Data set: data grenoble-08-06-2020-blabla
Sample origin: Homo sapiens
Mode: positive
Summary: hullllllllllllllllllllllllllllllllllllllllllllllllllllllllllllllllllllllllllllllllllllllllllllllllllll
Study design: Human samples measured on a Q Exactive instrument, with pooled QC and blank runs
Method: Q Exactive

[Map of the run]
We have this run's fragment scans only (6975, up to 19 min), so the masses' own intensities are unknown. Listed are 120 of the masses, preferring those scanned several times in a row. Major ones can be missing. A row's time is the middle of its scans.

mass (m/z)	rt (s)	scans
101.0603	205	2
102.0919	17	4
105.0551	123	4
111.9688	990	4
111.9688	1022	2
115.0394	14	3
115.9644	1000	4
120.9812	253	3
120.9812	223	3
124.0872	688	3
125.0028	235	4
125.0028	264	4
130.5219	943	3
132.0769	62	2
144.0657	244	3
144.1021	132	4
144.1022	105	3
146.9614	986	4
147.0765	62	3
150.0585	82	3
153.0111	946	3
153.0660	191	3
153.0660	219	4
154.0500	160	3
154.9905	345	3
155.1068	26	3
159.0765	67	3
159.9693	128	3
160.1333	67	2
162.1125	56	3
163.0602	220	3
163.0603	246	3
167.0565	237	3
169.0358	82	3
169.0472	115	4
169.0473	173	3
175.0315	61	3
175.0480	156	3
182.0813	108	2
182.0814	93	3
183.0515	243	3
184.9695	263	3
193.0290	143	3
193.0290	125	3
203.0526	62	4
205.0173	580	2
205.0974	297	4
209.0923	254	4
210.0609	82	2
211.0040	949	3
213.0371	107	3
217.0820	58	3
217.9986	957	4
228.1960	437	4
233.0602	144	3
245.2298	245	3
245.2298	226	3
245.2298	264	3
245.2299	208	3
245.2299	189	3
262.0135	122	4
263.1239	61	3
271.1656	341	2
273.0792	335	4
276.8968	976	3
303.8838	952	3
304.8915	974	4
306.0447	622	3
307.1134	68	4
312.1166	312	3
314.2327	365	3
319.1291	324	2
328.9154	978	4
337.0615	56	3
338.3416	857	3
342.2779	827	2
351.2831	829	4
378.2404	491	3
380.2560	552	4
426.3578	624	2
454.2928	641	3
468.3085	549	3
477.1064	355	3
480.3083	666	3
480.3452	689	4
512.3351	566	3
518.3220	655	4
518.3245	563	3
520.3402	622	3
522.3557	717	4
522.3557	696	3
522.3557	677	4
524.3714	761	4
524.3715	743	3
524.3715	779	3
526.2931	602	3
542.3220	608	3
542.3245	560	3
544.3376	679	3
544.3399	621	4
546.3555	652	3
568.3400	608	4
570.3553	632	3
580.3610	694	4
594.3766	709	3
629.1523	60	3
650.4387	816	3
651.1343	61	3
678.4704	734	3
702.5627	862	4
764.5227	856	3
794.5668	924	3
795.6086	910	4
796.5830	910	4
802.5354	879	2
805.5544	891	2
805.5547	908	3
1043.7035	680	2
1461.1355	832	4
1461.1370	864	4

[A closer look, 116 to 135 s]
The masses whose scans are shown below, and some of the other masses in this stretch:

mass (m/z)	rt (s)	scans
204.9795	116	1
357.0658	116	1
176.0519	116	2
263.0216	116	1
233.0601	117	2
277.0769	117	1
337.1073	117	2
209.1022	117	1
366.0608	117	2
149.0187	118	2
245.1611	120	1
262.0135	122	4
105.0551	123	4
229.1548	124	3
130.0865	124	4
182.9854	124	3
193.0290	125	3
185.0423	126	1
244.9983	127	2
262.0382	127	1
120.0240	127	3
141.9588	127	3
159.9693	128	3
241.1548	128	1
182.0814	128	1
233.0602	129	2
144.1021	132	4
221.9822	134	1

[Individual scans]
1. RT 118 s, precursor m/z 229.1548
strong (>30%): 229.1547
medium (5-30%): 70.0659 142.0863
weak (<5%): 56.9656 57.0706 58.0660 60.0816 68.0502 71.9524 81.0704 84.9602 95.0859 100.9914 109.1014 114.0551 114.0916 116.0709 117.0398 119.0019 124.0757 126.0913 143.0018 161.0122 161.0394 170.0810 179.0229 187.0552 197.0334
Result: Tentatively Tmap, CC(C(=O)N1CCCC1C(=O)[O-])[N+](C)(C)C (C11H21N2O3, [M]+). Estimated probability 0.68. Likely class: Carboxylic acids and derivatives.
Assigned peaks:
  58.0660: C3H8N+
  60.0816: C3H10N+
  70.0659: C4H8N+
  95.0859: C7H11+
  109.1014: C8H13+
  114.0551: C5H8NO2+
  124.0757: C7H10NO+
  142.0863: C7H12NO2+ loss of C4H9NO
  170.0810: C8H12NO3+ loss of C3H9N
  229.1547: C11H21N2O3+ (precursor)
Ranked candidates for C11H20N2O3 [M]+:
  0.68 Tmap, CC(C(=O)N1CCCC1C(=O)[O-])[N+](C)(C)C
  0.32 not listed

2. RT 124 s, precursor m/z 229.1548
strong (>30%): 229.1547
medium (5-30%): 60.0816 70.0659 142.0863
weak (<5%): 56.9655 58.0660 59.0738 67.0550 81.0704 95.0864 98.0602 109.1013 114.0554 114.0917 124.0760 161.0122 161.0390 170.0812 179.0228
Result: Tentatively Tmap, CC(C(=O)N1CCCC1C(=O)[O-])[N+](C)(C)C (C11H21N2O3, [M]+). Estimated probability 0.70. Likely class: Carboxylic acids and derivatives.
Assigned peaks:
  58.0660: C3H8N+
  60.0816: C3H10N+
  70.0659: C4H8N+
  114.0554: C5H8NO2+
  114.0917: C6H12NO+
  124.0760: C7H10NO+
  142.0863: C7H12NO2+ loss of C4H9NO
  170.0812: C8H12NO3+ loss of C3H9N
  229.1547: C11H21N2O3+ (precursor)
Ranked candidates for C11H20N2O3 [M]+:
  0.70 Tmap, CC(C(=O)N1CCCC1C(=O)[O-])[N+](C)(C)C
  0.30 not listed

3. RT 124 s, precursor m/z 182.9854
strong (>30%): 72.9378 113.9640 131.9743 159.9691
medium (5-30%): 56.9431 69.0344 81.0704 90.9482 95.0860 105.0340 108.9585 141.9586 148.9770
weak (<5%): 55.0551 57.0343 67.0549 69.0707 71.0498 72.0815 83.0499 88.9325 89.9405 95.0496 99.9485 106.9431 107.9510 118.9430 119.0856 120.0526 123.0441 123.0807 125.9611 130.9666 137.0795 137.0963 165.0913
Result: Likely inorganic or metal-containing ion. A better scan would help confirm this. Estimated probability 0.78.

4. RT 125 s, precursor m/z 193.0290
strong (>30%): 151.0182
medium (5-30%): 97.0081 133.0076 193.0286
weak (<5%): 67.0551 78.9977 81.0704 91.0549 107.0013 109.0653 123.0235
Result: Mass differences fit C2H2O to 151.0182, C2H4O2 to 133.0076. No formula scored well. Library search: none.

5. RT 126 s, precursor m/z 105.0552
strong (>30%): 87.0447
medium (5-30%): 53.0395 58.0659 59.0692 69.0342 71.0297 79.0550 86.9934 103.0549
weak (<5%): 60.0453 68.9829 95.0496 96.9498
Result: C4H9O3+; most likely C4H8O3 as [M+H]+. No structure assigned. Estimated probability 0.75.
Assigned peaks:
  69.0342: C4H5O+ loss of 2 H2O
  87.0447: C4H7O2+ loss of H2O
Ranked candidates for C4H8O3 [M+H]+:
  0.12 4-Hydroxybutyric acid, O=C(O)CCCO
  0.88 not listed

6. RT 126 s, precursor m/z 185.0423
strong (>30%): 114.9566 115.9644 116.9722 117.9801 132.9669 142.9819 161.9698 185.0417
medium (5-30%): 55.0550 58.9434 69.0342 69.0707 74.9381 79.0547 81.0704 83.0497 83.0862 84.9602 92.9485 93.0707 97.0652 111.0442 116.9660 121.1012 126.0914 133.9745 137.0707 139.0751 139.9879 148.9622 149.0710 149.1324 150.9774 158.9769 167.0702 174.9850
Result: Ion formula probably C6H10NaO5+. Some main peaks are unassigned, so the spectrum may be mixed.

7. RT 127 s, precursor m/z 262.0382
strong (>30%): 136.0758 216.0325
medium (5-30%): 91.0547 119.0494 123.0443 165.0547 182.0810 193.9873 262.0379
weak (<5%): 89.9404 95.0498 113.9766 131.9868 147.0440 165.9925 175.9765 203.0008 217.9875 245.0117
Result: [M+H]+ of C9H11NO6S, probably tyrosine O-sulfate, NC(Cc1ccc(OS(=O)(=O)O)cc1)C(=O)O. Estimated probability 0.76. Likely class: Carboxylic acids and derivatives.
Assigned peaks:
  91.0547: C7H7+ benzyl/tropylium
  119.0494: C8H7O+
  123.0443: C7H7O2+
  136.0758: C8H10NO+ tyrosine immonium
  165.0547: C9H9O3+ loss of H3NO3S
  182.0810: C9H12NO3+ loss of SO3
  216.0325: C8H10NO4S+ loss of CH2O2
  262.0379: C9H12NO6S+ (precursor)
Ranked candidates for C9H11NO6S [M+H]+:
  0.76 tyrosine O-sulfate, NC(Cc1ccc(OS(=O)(=O)O)cc1)C(=O)O
  0.24 not listed

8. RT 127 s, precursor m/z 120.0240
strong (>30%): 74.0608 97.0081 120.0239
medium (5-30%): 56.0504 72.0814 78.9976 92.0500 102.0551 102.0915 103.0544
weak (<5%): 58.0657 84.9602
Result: No formula scored well. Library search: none.

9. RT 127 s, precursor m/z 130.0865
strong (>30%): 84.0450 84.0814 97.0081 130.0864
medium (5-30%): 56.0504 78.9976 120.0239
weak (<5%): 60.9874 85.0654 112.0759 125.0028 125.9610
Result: Ion formula C6H12NO2+; adduct and structure open.

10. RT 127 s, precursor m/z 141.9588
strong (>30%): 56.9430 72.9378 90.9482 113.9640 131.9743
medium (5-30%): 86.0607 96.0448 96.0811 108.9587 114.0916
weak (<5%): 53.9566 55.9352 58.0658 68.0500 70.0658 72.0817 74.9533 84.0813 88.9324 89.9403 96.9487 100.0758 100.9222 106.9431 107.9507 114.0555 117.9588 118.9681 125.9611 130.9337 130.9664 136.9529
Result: Likely inorganic or metal-containing ion. Estimated probability 0.80.

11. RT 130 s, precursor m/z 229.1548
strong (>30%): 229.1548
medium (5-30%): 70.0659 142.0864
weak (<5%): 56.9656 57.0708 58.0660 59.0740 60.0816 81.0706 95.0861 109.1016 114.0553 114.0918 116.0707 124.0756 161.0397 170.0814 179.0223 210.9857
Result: Tentatively Tmap, CC(C(=O)N1CCCC1C(=O)[O-])[N+](C)(C)C (C11H21N2O3, [M]+). Estimated probability 0.70. Likely class: Carboxylic acids and derivatives.
Assigned peaks:
  58.0660: C3H8N+
  60.0816: C3H10N+
  70.0659: C4H8N+
  114.0553: C5H8NO2+
  124.0756: C7H10NO+
  142.0864: C7H12NO2+ loss of C4H9NO
  170.0814: C8H12NO3+ loss of C3H9N
  229.1548: C11H21N2O3+ (precursor)
Ranked candidates for C11H20N2O3 [M]+:
  0.70 Tmap, CC(C(=O)N1CCCC1C(=O)[O-])[N+](C)(C)C
  0.30 not listed

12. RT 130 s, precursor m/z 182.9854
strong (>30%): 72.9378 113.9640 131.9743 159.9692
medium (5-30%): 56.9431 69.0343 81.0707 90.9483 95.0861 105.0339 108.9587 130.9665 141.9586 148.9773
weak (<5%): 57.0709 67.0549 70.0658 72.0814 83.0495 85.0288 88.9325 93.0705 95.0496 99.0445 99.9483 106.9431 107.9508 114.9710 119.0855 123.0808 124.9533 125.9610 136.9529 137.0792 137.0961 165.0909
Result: Likely inorganic or metal-containing ion. A better scan would help confirm this. Estimated probability 0.78.

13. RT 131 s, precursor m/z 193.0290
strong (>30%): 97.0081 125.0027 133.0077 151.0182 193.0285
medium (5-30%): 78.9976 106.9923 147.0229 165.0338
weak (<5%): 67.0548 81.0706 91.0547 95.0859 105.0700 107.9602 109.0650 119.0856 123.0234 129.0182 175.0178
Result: Mass differences fit CO to 165.0338, C2H2O to 151.0182, C2H4O2 to 133.0077. No formula scored well. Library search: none.

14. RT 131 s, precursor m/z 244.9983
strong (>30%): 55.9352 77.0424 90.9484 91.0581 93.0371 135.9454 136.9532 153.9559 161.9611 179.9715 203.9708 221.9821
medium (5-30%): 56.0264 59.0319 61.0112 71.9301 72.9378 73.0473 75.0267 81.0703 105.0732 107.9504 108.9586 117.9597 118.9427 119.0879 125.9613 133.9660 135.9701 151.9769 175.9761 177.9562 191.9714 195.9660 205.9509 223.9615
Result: Likely inorganic or metal-containing ion. Estimated probability 0.80.

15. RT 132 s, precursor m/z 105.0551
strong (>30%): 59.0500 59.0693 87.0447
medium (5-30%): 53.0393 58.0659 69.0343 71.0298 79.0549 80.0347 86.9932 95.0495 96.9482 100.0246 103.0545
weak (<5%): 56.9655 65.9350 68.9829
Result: C4H9O3+; most likely C4H8O3 as [M+H]+. No structure assigned. Estimated probability 0.72.
Assigned peaks:
  59.0500: C3H7O+ loss of CH2O2
  69.0343: C4H5O+ loss of 2 H2O
  87.0447: C4H7O2+ loss of H2O
Ranked candidates for C4H8O3 [M+H]+:
  0.11 4-Hydroxybutyric acid, O=C(O)CCCO
  0.89 not listed

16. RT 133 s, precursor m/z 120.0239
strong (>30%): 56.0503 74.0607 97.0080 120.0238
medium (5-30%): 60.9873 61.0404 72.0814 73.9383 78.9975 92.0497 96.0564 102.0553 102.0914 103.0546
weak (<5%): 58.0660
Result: No formula scored well. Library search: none.

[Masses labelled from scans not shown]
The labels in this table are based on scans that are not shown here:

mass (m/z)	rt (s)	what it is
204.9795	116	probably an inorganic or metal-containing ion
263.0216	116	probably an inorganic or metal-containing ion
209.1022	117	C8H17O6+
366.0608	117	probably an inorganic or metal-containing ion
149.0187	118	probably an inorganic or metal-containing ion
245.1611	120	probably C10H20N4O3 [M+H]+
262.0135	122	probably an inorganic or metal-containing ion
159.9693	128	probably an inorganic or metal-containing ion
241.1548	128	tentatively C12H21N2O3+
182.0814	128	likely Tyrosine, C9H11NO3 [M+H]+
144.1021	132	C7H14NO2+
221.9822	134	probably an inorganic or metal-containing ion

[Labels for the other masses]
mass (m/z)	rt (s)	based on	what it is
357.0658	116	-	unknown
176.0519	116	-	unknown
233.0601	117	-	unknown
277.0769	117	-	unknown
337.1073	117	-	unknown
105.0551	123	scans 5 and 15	probably C4H8O3 [M+H]+
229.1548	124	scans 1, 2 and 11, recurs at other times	tentatively Tmap, C11H21N2O3 [M]+ (perhaps background, or a peak's tail)
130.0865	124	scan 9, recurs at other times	probably C6H12NO2+ (perhaps background, or a peak's tail)
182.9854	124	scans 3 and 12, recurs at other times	probably an inorganic or metal-containing ion (perhaps background, or a peak's tail)
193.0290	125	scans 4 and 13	unknown
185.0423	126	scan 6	tentatively C6H10NaO5+ (the spectrum may be mixed)
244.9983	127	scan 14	probably an inorganic or metal-containing ion
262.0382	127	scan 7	likely tyrosine O-sulfate, C9H11NO6S [M+H]+
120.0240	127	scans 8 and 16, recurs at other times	unknown (perhaps background, or a peak's tail)
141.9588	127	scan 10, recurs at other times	probably an inorganic or metal-containing ion (perhaps background, or a peak's tail)
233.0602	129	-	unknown